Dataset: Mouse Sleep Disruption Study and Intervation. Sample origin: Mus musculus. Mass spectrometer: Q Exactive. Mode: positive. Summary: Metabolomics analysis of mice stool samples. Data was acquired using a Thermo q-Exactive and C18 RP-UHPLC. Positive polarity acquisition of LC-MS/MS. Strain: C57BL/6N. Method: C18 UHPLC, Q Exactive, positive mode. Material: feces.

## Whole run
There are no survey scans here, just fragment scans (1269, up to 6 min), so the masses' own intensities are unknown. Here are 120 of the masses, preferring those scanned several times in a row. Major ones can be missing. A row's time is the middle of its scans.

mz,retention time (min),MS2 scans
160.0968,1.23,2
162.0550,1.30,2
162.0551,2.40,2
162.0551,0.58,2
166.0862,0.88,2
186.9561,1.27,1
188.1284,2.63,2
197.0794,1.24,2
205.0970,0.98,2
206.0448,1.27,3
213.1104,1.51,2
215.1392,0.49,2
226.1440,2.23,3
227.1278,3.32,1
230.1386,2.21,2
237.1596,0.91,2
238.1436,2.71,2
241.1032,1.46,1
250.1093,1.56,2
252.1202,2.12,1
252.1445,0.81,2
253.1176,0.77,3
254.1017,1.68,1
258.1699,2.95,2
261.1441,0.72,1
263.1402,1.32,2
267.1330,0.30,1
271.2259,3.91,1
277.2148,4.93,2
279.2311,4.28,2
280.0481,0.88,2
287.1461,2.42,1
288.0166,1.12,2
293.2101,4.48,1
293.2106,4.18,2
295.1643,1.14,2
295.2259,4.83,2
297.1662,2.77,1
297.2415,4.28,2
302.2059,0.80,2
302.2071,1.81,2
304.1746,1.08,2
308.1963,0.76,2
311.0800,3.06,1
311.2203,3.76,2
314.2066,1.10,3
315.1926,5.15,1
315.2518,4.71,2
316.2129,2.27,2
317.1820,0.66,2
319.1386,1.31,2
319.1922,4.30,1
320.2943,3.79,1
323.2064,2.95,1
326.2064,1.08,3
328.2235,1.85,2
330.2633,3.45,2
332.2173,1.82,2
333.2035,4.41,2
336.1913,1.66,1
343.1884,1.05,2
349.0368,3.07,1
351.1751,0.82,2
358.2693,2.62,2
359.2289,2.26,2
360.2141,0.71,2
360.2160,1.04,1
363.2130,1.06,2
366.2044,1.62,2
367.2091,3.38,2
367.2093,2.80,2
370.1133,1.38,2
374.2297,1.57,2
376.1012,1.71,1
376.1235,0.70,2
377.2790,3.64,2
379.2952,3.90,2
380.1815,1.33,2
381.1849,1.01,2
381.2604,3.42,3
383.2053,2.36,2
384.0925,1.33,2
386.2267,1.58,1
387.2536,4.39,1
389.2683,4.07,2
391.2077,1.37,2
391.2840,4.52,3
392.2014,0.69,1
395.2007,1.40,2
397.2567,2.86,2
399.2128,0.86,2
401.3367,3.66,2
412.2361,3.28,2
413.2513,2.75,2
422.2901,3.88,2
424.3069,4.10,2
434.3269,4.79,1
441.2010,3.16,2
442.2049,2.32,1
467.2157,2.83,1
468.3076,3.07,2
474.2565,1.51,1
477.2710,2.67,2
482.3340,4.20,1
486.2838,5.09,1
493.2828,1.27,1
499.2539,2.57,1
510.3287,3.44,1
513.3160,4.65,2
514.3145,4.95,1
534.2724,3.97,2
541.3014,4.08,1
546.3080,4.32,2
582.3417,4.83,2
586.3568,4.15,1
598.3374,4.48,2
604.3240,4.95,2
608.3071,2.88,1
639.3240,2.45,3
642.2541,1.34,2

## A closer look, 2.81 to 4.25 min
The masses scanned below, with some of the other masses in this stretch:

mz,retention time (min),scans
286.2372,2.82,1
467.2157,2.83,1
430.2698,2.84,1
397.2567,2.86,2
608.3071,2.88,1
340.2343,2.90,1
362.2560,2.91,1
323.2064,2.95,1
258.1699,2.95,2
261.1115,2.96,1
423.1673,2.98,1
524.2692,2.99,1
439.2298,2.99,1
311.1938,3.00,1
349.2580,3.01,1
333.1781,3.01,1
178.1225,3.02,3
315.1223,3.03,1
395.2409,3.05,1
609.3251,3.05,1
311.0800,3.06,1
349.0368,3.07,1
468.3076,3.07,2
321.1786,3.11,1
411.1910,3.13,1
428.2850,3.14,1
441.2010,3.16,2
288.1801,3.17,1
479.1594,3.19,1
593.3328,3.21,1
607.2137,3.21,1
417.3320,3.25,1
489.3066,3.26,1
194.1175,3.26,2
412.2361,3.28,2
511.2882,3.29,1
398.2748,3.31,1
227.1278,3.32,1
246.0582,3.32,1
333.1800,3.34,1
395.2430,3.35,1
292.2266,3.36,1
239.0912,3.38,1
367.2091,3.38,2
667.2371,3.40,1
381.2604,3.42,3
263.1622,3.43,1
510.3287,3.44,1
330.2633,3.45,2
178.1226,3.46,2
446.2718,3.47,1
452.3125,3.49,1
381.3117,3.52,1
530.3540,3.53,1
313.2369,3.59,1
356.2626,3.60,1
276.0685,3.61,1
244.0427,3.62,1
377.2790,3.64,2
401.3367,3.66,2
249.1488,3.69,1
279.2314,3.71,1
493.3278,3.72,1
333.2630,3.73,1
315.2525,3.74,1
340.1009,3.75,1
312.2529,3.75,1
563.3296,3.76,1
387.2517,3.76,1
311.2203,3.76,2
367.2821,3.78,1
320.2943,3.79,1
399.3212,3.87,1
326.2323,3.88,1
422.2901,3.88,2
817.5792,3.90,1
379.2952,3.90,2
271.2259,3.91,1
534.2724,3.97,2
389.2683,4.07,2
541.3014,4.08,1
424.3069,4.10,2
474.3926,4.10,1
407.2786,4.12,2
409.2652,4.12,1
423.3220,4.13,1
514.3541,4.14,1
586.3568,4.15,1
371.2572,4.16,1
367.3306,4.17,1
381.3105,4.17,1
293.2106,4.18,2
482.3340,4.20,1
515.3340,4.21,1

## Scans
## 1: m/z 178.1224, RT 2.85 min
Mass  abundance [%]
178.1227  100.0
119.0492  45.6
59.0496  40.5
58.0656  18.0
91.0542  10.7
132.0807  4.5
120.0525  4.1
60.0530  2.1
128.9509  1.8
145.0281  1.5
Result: [M]+ of C11H16NO, probably trimethyl(phenacyl)azanium, C[N+](C)(C)CC(=O)c1ccccc1. (p = 0.72).
Chance of each structure for C11H16NO [M]+:
trimethyl(phenacyl)azanium, C[N+](C)(C)CC(=O)c1ccccc1, p=0.72
other, p=0.28
Peaks:
58.0656 = C3H8N+ dimethyliminium
59.0496 = C3H7O+
91.0542 = C7H7+ (loss of C4H9NO)
119.0492 = C8H7O+ (piece *CC(=O)c1ccccc1)
132.0807 = C9H10N+ (loss of C2H6O)
178.1227 = C11H16NO+ precursor

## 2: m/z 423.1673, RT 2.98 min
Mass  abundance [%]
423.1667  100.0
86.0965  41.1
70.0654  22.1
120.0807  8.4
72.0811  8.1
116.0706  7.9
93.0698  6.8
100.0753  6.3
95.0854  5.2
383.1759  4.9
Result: Tentative composition C22H28KN2O4+. Another ion of the same compound would help confirm this. (p = 0.63).
Peaks:
70.0654 = C4H8N+
72.0811 = C4H10N+
86.0965 = C5H12N+
93.0698 = C7H9+
95.0854 = C7H11+
100.0753 = C5H10NO+
116.0706 = C5H10NO2+
120.0807 = C8H10N+
423.1667 = C22H28KN2O4+ precursor

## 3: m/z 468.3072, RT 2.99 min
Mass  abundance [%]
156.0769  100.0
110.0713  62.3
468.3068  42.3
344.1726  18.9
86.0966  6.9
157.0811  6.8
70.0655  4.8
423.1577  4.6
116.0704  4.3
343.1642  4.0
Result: Ion C24H42N3O6+, likely [M+H]+ of C24H41N3O6; structure open. (p = 0.88). Likely class: Carboxylic acids and derivatives. This scan alone may not settle the call.
Peaks:
70.0655 = C4H8N+
86.0966 = C5H12N+
110.0713 = C5H8N3+
116.0704 = C5H10NO2+
156.0769 = C6H10N3O2+
468.3068 = C24H42N3O6+ precursor

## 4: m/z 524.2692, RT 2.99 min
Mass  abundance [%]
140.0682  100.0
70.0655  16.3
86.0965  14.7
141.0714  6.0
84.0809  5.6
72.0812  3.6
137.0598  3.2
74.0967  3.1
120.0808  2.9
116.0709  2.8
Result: Fragments with one fitting formula: 86.0965 C5H12N+, 84.0809 C5H10N+, 70.0655 C4H8N+. Possible markers: 70.0655 (proline immonium). Formula: undetermined. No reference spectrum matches.

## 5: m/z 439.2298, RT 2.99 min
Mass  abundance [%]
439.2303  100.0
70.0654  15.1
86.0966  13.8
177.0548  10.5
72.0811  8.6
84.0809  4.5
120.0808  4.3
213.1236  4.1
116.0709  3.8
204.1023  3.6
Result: [M+Na]+ of C22H32N4O4; a weak lead is CCC(C)C(NC(=O)C(NC(=O)C(N)Cc1c[nH]c2ccccc12)C(C)C)C(=O)O or something close to it. Another ion of the same compound would help confirm this. (p = 0.51).
Peaks:
70.0654 = C4H8N+
72.0811 = C4H10N+
84.0809 = C5H10N+
86.0966 = C5H12N+
116.0709 = C5H10NO2+
120.0808 = C8H10N+
177.0548 = C10H9O3+
204.1023 = C12H14NO2+
439.2303 = C22H32N4NaO4+ precursor

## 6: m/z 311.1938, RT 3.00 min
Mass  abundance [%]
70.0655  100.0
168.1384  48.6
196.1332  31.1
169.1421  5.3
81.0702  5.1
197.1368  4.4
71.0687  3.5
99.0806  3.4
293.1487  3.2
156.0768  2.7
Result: Ion C16H27N2O4+, likely [M+H]+ of C16H26N2O4; structure open. This scan alone may not settle the call. (p = 0.76).
Chance of each structure for C16H26N2O4 [M+H]+:
CCCCCC(=O)N1CCCC1C(=O)N1CCCC1C(=O)O (in silico), p=0.11
other, p=0.89
Peaks:
70.0655 = C4H8N+
81.0702 = C6H9+
168.1384 = C10H18NO+
196.1332 = C11H18NO2+

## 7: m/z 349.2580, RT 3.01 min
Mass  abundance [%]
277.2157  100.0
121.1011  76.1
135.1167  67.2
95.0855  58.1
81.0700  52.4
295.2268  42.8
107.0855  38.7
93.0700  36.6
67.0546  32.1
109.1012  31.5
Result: Neutral losses: 3 H2O to 295.2268. Fragments with one fitting formula: 135.1167 C10H15+, 121.1011 C9H13+, 109.1012 C8H13+, 107.0855 C8H11+, 95.0855 C7H11+, 93.0700 C7H9+, 81.0700 C6H9+, 67.0546 C5H7+. Formula: undetermined. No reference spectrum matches.

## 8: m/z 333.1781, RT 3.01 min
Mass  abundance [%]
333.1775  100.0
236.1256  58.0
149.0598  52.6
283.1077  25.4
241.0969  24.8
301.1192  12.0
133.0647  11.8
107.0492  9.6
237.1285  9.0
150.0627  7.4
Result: Elutes with scan 6, and the two masses fit one molecule, C16H26N2O4, as [M+H]+ there and [M+Na]+ here. So this ion is probably C16H26N2NaO4+.
Peaks:
107.0492 = C7H7O+
133.0647 = C9H9O+
149.0598 = C9H9O2+
236.1256 = C11H19NNaO3+ (loss of C5H7NO)
333.1775 = C16H26N2NaO4+ precursor

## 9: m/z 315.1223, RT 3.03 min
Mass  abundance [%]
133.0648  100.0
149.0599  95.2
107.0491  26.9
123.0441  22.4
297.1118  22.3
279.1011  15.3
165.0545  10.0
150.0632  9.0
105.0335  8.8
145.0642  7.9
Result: Ion C18H19O5+, likely [M+H]+ of C18H18O5; structure open. (p = 0.96). Likely class: Furanoid lignans.
Chance of each structure for C18H18O5 [M+H]+:
5-Hydroxyenterolactone, O=C1OCC(Cc2cccc(O)c2)C1Cc1cc(O)cc(O)c1, p=0.26
4'-Hydroxyenterolactone, O=C1OCC(Cc2ccc(O)c(O)c2)C1Cc1cccc(O)c1, p=0.10
4-Hydroxyenterolactone, O=C1OCC(Cc2cccc(O)c2)C1Cc1ccc(O)c(O)c1, p=0.08
6'-Hydroxyenterolactone, O=C1OCC(Cc2cc(O)ccc2O)C1Cc1cccc(O)c1, p=0.04
6-Hydroxyenterolactone, O=C1OCC(Cc2cccc(O)c2)C1Cc1cc(O)ccc1O, p=0.04
other, p=0.48
Peaks:
105.0335 = C7H5O+
107.0491 = C7H7O+
123.0441 = C7H7O2+
133.0648 = C9H9O+
145.0642 = C10H9O+
149.0599 = C9H9O2+
165.0545 = C9H9O3+
279.1011 = C18H15O3+ (loss of 2 H2O)
297.1118 = C18H17O4+ (loss of H2O)

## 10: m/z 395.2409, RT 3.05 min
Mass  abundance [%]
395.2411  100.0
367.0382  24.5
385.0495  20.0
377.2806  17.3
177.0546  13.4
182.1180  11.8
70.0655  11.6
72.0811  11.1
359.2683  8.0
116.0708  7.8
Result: Fragments with one fitting formula: 116.0708 C5H10NO2+, 72.0811 C4H10N+, 70.0655 C4H8N+. Possible markers: 70.0655 (proline immonium). Formula: undetermined. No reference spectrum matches.

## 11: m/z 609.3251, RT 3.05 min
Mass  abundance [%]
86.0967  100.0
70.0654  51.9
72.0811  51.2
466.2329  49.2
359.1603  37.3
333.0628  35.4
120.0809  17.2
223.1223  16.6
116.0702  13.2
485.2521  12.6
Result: Ion C33H45N4O7+, likely [M+H]+ of C33H44N4O7; structure open. This scan alone may not settle the call. (p = 0.81).
Peaks:
70.0654 = C4H8N+
72.0811 = C4H10N+
86.0967 = C5H12N+
116.0702 = C5H10NO2+
120.0809 = C8H10N+
223.1223 = C15H15N2+
333.0628 = C17H9N4O4+
359.1603 = C19H23N2O5+
466.2329 = C26H32N3O5+
485.2521 = C28H37O7+

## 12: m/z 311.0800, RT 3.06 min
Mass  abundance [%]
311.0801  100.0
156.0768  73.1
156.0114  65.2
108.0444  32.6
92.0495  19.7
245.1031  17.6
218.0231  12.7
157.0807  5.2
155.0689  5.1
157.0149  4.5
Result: [M+H]+ of Sulfadimethoxine (C12H14N4O4S); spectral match. COc1cc(NS(=O)(=O)c2ccc(N)cc2)nc(OC)n1 Ambiguous: Sulfadoxine (COc1ncnc(NS(=O)(=O)c2ccc(N)cc2)c1OC) fits too. (Benzenoids > Benzene and substituted derivatives).
Peaks:
92.0495 = C6H6N+
108.0444 = C6H6NO+
156.0114 = C6H6NO2S+
156.0768 = C6H10N3O2+
218.0231 = C6H8N3O4S+ (loss of C6H7N)
245.1031 = C12H13N4O2+ (loss of H2O2S)
311.0801 = C12H15N4O4S+ precursor

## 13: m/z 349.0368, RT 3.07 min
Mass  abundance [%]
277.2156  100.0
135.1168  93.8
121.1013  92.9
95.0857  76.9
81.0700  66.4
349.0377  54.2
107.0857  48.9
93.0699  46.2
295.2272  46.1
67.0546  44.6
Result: Appears at about the same time as scan 12, and together they fit one molecule, C12H14N4O4S, as [M+H]+ there and [M+K]+ here. The ion is then C12H14KN4O4S+.
Peaks:
67.0546 = C5H7+
81.0700 = C6H9+
93.0699 = C7H9+
95.0857 = C7H11+
107.0857 = C8H11+
121.1013 = C9H13+
349.0377 = C12H14KN4O4S+ precursor

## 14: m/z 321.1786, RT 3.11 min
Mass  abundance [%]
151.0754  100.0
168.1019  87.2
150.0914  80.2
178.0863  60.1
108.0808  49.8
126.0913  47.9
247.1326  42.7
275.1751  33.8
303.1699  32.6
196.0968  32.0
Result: Ion C17H25N2O4+, likely [M+H]+ of C17H24N2O4; structure open. (p = 0.87).
Peaks:
108.0808 = C7H10N+
126.0913 = C7H12NO+
150.0914 = C9H12NO+
151.0754 = C9H11O2+
168.1019 = C9H14NO2+
178.0863 = C10H12NO2+
196.0968 = C10H14NO3+
247.1326 = C15H19O3+ (loss of C2H6N2O)
275.1751 = C16H23N2O2+ (loss of CH2O2)
303.1699 = C17H23N2O3+ (loss of H2O)

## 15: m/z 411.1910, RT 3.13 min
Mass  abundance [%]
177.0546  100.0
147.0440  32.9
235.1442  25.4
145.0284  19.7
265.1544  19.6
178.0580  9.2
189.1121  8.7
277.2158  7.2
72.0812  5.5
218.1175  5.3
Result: [M+H]+ of C23H26N2O5, probably COc1cc(C=CC(=O)NCCCCNC(=O)C=Cc2ccc(O)cc2)ccc1O. (p = 0.71). Likely class: Cinnamic acids and derivatives.
Chance of each structure for C23H26N2O5 [M+H]+:
COc1cc(C=CC(=O)NCCCCNC(=O)C=Cc2ccc(O)cc2)ccc1O, p=0.71
Coumaroyl feruloylputrescine, COc1cc(C=CC(=O)N(CCCCN)C(=O)C=Cc2ccc(O)cc2)ccc1O, p=0.04
other, p=0.25
Peaks:
72.0812 = C4H10N+
145.0284 = C9H5O2+
147.0440 = C9H7O2+ coumaroyl acylium
177.0546 = C10H9O3+ feruloyl acylium
189.1121 = C9H17O4+
218.1175 = C13H16NO2+ (piece *CCCCNC(=O)C=Cc1ccc(O)cc1)
235.1442 = C13H19N2O2+ (piece *NCCCCNC(=O)C=Cc1ccc(O)cc1)
265.1544 = C14H21N2O3+

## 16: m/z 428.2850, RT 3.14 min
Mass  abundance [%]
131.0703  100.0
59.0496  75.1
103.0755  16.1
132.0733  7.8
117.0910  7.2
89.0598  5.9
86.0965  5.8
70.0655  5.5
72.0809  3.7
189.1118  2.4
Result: Ion C19H42NO9+, likely [M+NH4]+ of C19H38O9; structure open. (p = 0.86).
Peaks:
59.0496 = C3H7O+
89.0598 = C4H9O2+
103.0755 = C5H11O2+
117.0910 = C6H13O2+
131.0703 = C6H11O3+

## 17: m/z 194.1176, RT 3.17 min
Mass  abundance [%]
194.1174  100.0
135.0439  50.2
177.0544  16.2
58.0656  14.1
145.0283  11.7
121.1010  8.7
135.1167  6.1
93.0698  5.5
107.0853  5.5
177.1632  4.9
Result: Tentative composition C11H16NO2+. (p = 0.79).
Chance of each structure for C11H16NO2 [M]+:
(4-carboxyphenyl)methyl-trimethylazanium, C[N+](C)(C)Cc1ccc(C(=O)O)cc1, p=0.16
other, p=0.84
Peaks:
58.0656 = C3H8N+
93.0698 = C7H9+
107.0853 = C8H11+ (loss of C3H5NO2)
121.1010 = C9H13+ (loss of C2H3NO2)
135.0439 = C8H7O2+ (loss of C3H9N)
135.1167 = C10H15+ (loss of CHNO2)
194.1174 = C11H16NO2+ precursor

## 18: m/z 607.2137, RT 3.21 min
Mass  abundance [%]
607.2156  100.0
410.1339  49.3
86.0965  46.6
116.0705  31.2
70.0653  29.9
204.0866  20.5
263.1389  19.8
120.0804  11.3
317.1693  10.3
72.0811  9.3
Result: Fragments with one fitting formula: 120.0804 C8H10N+, 116.0705 C5H10NO2+, 86.0965 C5H12N+, 72.0811 C4H10N+, 70.0653 C4H8N+. Possible markers: 120.0804 (phenylalanine immonium), 86.0965 (leucine or isoleucine immonium), 70.0653 (proline immonium). Formula: undetermined. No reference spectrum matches.

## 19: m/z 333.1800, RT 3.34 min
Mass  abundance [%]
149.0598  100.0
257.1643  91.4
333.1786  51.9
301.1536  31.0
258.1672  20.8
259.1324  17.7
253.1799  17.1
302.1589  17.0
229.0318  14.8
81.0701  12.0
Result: Tentative composition C18H25N2O4+. (p = 0.59).
Peaks:
81.0701 = C6H9+
149.0598 = C9H9O2+
257.1643 = C16H21N2O+ (loss of C2H4O3)
259.1324 = C16H19O3+ (loss of C2H6N2O)
301.1536 = C17H21N2O3+ (loss of CH4O)
333.1786 = C18H25N2O4+ precursor

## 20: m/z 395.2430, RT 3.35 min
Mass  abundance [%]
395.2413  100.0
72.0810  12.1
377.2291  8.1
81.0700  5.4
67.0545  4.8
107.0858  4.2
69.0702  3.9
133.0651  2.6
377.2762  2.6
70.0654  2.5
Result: Fragments with one fitting formula: 107.0858 C8H11+, 81.0700 C6H9+, 72.0810 C4H10N+, 70.0654 C4H8N+, 69.0702 C5H9+, 67.0545 C5H7+. Possible markers: 70.0654 (proline immonium). Formula: undetermined. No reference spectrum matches.

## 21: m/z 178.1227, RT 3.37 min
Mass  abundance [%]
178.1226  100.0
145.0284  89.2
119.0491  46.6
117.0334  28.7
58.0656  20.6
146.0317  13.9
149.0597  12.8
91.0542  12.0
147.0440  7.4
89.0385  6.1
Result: Ion C11H16NO+, likely [M]+ of C11H16NO; structure open.

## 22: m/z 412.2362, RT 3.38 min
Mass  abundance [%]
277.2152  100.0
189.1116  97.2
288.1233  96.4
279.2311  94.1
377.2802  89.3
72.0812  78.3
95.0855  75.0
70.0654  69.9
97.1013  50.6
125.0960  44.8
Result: Fragments with one fitting formula: 97.1013 C7H13+, 95.0855 C7H11+, 72.0812 C4H10N+, 70.0654 C4H8N+. Possible markers: 70.0654 (proline immonium). Formula: undetermined. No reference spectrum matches.

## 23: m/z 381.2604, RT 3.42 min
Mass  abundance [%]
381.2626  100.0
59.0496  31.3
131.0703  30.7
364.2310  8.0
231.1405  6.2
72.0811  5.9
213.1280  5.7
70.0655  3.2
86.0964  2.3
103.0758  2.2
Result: Fragments with one fitting formula: 103.0758 C5H11O2+, 86.0964 C5H12N+, 72.0811 C4H10N+, 70.0655 C4H8N+, 59.0496 C3H7O+. Formula: undetermined. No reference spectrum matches.

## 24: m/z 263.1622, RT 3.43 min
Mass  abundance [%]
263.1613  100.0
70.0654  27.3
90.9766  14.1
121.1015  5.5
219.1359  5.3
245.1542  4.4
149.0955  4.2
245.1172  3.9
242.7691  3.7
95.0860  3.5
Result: Fragments with one fitting formula: 121.1015 C9H13+, 95.0860 C7H11+, 70.0654 C4H8N+. Possible markers: 70.0654 (proline immonium). Formula: undetermined. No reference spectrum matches.

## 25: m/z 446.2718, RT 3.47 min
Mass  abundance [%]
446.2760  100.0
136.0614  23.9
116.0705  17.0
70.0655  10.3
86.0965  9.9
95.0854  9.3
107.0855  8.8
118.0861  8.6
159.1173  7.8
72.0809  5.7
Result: Fragments with one fitting formula: 159.1173 C12H15+, 118.0861 C5H12NO2+, 116.0705 C5H10NO2+, 107.0855 C8H11+, 95.0854 C7H11+, 86.0965 C5H12N+, 72.0809 C4H10N+, 70.0655 C4H8N+. Possible markers: 86.0965 (leucine or isoleucine immonium), 70.0655 (proline immonium). Formula candidates: C22H40NO8+, score 0.10. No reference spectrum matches.

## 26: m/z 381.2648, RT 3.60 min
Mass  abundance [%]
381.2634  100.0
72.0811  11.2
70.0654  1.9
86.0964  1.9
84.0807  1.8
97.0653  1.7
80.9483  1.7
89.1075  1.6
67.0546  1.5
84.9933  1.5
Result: Fragments with one fitting formula: 97.0653 C6H9O+, 89.1075 C4H13N2+, 86.0964 C5H12N+, 84.0807 C5H10N+, 72.0811 C4H10N+, 70.0654 C4H8N+, 67.0546 C5H7+. Possible markers: 86.0964 (leucine or isoleucine immonium), 84.0807 (lysine or pipecolate immonium), 70.0654 (proline immonium). Formula candidates: C23H33N4O+, score 0.26. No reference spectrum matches.

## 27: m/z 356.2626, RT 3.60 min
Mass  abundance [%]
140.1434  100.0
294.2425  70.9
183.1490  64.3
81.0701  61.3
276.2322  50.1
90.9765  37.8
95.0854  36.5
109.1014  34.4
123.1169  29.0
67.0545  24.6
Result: Fragments with one fitting formula: 140.1434 C9H18N+, 123.1169 C9H15+, 109.1014 C8H13+, 95.0854 C7H11+, 81.0701 C6H9+, 67.0545 C5H7+. Formula: undetermined. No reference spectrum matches.

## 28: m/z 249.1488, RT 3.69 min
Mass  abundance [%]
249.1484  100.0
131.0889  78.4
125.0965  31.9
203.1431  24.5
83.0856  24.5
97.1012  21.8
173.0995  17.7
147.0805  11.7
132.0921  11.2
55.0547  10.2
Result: The ion is C15H21O3+. (p = 0.99).
Peaks:
55.0547 = C4H7+
83.0856 = C6H11+
97.1012 = C7H13+
125.0965 = C8H13O+
147.0805 = C10H11O+
203.1431 = C14H19O+ (loss of CH2O2)
249.1484 = C15H21O3+ precursor

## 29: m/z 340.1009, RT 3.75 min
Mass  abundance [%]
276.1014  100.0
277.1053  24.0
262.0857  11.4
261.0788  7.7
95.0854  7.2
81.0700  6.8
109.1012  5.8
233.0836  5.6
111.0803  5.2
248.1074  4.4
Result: Fragments with one fitting formula: 109.1012 C8H13+, 95.0854 C7H11+, 81.0700 C6H9+. Formula candidates: C19H18NO3S+, score 0.31. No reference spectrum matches.

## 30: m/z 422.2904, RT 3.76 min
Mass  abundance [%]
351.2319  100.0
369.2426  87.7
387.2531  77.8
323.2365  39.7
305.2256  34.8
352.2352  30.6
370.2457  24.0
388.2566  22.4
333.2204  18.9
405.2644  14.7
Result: [M+NH4]+ of C24H36O5; a weak lead is 3a-7,12-diketo-cholanic-acid, CC(CCC(=O)O)C1CCC2C3C(=O)CC4CC(O)CCC4(C)C3CC(=O)C12C or something close to it. (p = 0.65). Likely class: Steroids and steroid derivatives.
Chance of each structure for C24H36O5 [M+NH4]+:
3a-7,12-diketo-cholanic-acid, CC(CCC(=O)O)C1CCC2C3C(=O)CC4CC(O)CCC4(C)C3CC(=O)C12C, p=0.34
3alpha-Hydroxy-1,7-dioxo-5beta-cholan-24-oic Acid, CC(CCC(=O)O)C1CCC2C3C(=O)CC4CC(O)CC(=O)C4(C)C3CCC12C, p=0.05
CC(CCC(=O)O)C1CCC2C3CC(=O)C4CC(=O)CCC4(C)C3CC(O)C12C, p=0.03
other, p=0.58
Peaks:
305.2256 = C23H29+
323.2365 = C23H31O+
333.2204 = C24H29O+
351.2319 = C24H31O2+
369.2426 = C24H33O3+ (loss of 2 H2O + NH3)
387.2531 = C24H35O4+ (loss of H2O + NH3)
405.2644 = C24H37O5+ (loss of NH3)

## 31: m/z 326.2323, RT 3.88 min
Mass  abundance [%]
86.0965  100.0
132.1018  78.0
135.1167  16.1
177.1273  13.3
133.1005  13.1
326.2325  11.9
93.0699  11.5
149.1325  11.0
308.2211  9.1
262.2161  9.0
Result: Ion C18H32NO4+, likely [M+H]+ of C18H31NO4; structure open. (p = 0.70). Likely class: Carboxylic acids and derivatives.
Chance of each structure for C18H31NO4 [M+H]+:
N-<9,10-dihydrojasmonoyl>-(S)-isoleucine, CCCCCC1C(=O)CCC1CC(=O)NC(C(=O)O)C(C)CC, p=0.21
other, p=0.79
Peaks:
86.0965 = C5H12N+
93.0699 = C7H9+
132.1018 = C6H14NO2+
133.1005 = C10H13+
135.1167 = C10H15+
149.1325 = C11H17+
177.1273 = C12H17O+
262.2161 = C17H28NO+ (loss of CH2O2 + H2O)
308.2211 = C18H30NO3+ (loss of H2O)
326.2325 = C18H32NO4+ precursor

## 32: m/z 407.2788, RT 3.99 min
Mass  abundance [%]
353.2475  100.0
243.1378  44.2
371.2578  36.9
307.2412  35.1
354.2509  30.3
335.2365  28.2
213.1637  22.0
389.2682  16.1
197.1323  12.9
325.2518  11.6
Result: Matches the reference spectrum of 3-alpha-7-beta-12-keto. Formula C24H38O5, ion [M+H]+, structure CC(CCC(=O)O)C1CCC2C3C(O)CC4CC(O)CCC4(C)C3CC(=O)C12C. Compound class: Lipids and lipid-like molecules > Steroids and steroid derivatives.
Peaks:
197.1323 = C15H17+
213.1637 = C16H21+
307.2412 = C23H31+
325.2518 = C23H33O+
335.2365 = C24H31O+
353.2475 = C24H33O2+ (loss of 3 H2O)
371.2578 = C24H35O3+ (loss of 2 H2O)
389.2682 = C24H37O4+ (loss of H2O)

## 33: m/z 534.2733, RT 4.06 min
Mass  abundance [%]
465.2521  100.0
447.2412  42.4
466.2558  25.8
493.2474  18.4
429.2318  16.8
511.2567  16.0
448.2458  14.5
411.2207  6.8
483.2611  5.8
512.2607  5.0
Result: Formula candidates: C29H41KN3O4+, score 0.67; C25H44NO9S+, score 0.29. The first would be C29H41N3O4 as [M+K]+. Under C29H41KN3O4+: peaks explained: 493.2474 C27H38KN2O4+, 465.2521 C26H38KN2O3+, 447.2412 C26H36KN2O2+, 429.2318 C26H34KN2O+, 411.2207 C26H32KN2+. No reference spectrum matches.

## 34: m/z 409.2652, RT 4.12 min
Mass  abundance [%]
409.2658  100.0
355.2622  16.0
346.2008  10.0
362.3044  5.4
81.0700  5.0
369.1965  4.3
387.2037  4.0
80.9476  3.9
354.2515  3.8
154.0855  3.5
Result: Fragments with one fitting formula: 81.0700 C6H9+. Formula: undetermined. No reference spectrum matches.

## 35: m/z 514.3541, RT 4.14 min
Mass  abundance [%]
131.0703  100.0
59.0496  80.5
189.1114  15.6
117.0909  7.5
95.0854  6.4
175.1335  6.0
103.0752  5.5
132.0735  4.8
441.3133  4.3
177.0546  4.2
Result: Tentative composition C24H52NO10+. This scan alone may not settle the call. (p = 0.65).
Chance of each structure for C24H48O10 [M+NH4]+:
CC(O)COC(C)COC(C)COC(C)COC(C)COC(C)COC(C)COC(C)C(=O)O (in silico), p=0.10
CC(O)COC(C)COC(C)COC(C)C(=O)OC(C)COC(C)COC(C)COC(C)CO, p=0.05
other, p=0.85
Peaks:
59.0496 = C3H7O+
95.0854 = C7H11+
103.0752 = C5H11O2+
117.0909 = C6H13O2+
131.0703 = C6H11O3+
175.1335 = C9H19O3+
177.0546 = C10H9O3+
189.1114 = C9H17O4+

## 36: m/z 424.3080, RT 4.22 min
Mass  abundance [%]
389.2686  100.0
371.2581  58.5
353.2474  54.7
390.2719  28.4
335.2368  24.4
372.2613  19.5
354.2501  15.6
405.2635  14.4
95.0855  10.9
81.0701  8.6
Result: This mass peaks at the same time as that of scan 32, and the two masses fit one molecule, C24H38O5, as [M+H]+ there and [M+NH4]+ here. Without that clue: Likely CC(CCC(=O)O)C1CCC2C3C(=O)C(O)C4CC(O)CCC4(C)C3CCC12C or a close isomer (C24H38O5, [M+NH4]+). (p = 0.74). Likely class: Steroids and steroid derivatives.
Chance of each structure for C24H38O5 [M+NH4]+:
CC(CCC(=O)O)C1CCC2C3C(=O)C(O)C4CC(O)CCC4(C)C3CCC12C, p=0.14
other, p=0.86
Peaks:
81.0701 = C6H9+
95.0855 = C7H11+
335.2368 = C24H31O+
353.2474 = C24H33O2+
371.2581 = C24H35O3+ (loss of 2 H2O + NH3)
389.2686 = C24H37O4+ (loss of H2O + NH3)

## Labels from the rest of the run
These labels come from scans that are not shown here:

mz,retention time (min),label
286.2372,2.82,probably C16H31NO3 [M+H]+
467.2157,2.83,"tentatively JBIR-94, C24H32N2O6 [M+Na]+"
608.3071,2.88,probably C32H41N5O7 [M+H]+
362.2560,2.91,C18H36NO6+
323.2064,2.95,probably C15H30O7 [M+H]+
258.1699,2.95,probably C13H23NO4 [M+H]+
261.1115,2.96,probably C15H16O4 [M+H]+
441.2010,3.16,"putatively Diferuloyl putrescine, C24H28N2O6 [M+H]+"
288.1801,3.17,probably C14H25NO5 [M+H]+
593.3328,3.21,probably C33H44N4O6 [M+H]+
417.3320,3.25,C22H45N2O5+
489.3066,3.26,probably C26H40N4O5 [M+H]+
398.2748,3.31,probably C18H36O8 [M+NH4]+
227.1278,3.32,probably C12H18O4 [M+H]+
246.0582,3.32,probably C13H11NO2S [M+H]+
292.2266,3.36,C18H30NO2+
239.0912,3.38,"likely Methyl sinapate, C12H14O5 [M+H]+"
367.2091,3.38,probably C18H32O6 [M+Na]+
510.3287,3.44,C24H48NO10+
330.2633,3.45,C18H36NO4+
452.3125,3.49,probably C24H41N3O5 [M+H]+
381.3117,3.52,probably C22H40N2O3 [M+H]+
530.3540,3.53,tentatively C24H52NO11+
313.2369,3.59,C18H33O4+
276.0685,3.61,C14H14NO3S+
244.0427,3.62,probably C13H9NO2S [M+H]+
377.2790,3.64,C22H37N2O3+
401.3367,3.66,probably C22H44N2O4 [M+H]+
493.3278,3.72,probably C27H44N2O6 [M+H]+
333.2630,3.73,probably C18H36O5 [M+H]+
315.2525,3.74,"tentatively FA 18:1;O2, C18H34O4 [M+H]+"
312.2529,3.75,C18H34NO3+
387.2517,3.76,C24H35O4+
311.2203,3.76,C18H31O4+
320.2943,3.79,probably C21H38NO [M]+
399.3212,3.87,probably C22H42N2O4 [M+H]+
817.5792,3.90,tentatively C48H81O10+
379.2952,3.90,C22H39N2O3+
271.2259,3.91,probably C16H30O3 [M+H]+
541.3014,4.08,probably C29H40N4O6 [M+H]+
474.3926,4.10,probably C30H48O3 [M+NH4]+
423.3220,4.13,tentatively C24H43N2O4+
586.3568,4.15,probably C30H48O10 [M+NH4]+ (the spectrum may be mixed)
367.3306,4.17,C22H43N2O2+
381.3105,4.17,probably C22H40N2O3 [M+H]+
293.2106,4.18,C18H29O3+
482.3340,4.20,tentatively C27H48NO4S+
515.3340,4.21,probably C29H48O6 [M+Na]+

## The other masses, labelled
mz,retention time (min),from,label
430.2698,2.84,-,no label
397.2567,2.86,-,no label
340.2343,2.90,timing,probably [M+NH4]+ of the molecule that gives 323.2064 (C15H30O7)
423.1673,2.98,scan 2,tentatively C22H28KN2O4+
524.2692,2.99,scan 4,no label
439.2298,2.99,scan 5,"tentatively CCC(C)C(NC(=O)C(NC(=O)C(N)Cc1c[nH]c2ccccc12)C(C)C)C(=O)O or an isomer, C22H32N4O4 [M+Na]+"
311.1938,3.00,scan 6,probably C16H26N2O4 [M+H]+
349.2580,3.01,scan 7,no label
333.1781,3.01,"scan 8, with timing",probably [M+Na]+ of the molecule that gives 311.1938 (C16H26N2O4)
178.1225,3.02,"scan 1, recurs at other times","likely trimethyl(phenacyl)azanium, C11H16NO [M]+ (perhaps background, or a peak's tail)"
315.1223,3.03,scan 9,probably C18H18O5 [M+H]+
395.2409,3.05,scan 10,no label
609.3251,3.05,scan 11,probably C33H44N4O7 [M+H]+
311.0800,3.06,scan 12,"putatively Sulfadimethoxine or an isomer, C12H14N4O4S [M+H]+, often an added standard"
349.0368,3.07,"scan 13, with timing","probably [M+K]+ of the molecule that gives 311.0800 (putatively Sulfadimethoxine or an isomer), often an added standard"
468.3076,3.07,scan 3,probably C24H41N3O6 [M+H]+
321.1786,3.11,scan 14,probably C17H24N2O4 [M+H]+
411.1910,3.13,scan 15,"likely COc1cc(C=CC(=O)NCCCCNC(=O)C=Cc2ccc(O)cc2)ccc1O, C23H26N2O5 [M+H]+"
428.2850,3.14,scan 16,probably C19H38O9 [M+NH4]+
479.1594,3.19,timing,probably [M+K]+ of the molecule that gives 441.2010 (putatively Diferuloyl putrescine)
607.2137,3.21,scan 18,no label
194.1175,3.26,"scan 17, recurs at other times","tentatively C11H16NO2+ (perhaps background, or a peak's tail)"
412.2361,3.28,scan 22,no label
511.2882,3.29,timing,probably [M+Na]+ of the molecule that gives 489.3066 (C26H40N4O5)
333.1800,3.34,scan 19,tentatively C18H25N2O4+
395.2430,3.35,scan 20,no label
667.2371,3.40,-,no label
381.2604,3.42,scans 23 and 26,no label
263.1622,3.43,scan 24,no label
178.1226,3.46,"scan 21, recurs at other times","probably C11H16NO [M]+ (perhaps background, or a peak's tail)"
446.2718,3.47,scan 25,no label
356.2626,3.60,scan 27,no label
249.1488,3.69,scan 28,C15H21O3+
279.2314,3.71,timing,probably [M+H-2H2O]+ of the molecule that gives 315.2525 (tentatively FA 18:1;O2)
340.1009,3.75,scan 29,no label
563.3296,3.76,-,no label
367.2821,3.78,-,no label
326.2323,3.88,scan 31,probably C18H31NO4 [M+H]+
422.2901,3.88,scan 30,"tentatively 3a-7,12-diketo-cholanic-acid or an isomer, C24H36O5 [M+NH4]+"
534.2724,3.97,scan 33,no label
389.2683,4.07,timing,probably [M+H-H2O]+ of the molecule that gives 407.2786 (putatively 3-alpha-7-beta-12-keto)
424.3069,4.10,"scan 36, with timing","likely CC(CCC(=O)O)C1CCC2C3C(=O)C(O)C4CC(O)CCC4(C)C3CCC12C or an isomer, C24H38O5 [M+NH4]+, though it may just be [M+NH4]+ of the molecule that gives 407.2786 (putatively 3-alpha-7-beta-12-keto)"
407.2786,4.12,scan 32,"putatively 3-alpha-7-beta-12-keto, C24H38O5 [M+H]+"
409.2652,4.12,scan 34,no label
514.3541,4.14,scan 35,tentatively C24H52NO10+
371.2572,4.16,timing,probably [M+H-2H2O]+ of the molecule that gives 407.2786 (putatively 3-alpha-7-beta-12-keto)

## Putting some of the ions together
- At 2.95 min, 2 masses probably come from one molecule, C15H30O7: 323.2064 [M+H]+ and 340.2343 [M+NH4]+.
- At 3.00 min, 2 masses probably come from one molecule, C16H26N2O4: 311.1938 [M+H]+ and 333.1781 [M+Na]+.
- At 3.06 min, 2 masses probably come from one molecule, putatively Sulfadimethoxine or an isomer (C12H14N4O4S), often an added standard: 311.0800 [M+H]+ and 349.0368 [M+K]+.
- At 3.16 min, 2 masses probably come from one molecule, putatively Diferuloyl putrescine (C24H28N2O6): 441.2010 [M+H]+ and 479.1594 [M+K]+.
- At 3.26 min, 2 masses probably come from one molecule, C26H40N4O5: 489.3066 [M+H]+ and 511.2882 [M+Na]+.
- At 3.74 min, 2 masses probably come from one molecule, tentatively FA 18:1;O2 (C18H34O4): 315.2525 [M+H]+ and 279.2314 [M+H-2H2O]+.
- At 4.12 min, 3 masses probably come from one molecule, putatively 3-alpha-7-beta-12-keto (C24H38O5): 407.2786 [M+H]+, 389.2683 [M+H-H2O]+ and 371.2572 [M+H-2H2O]+.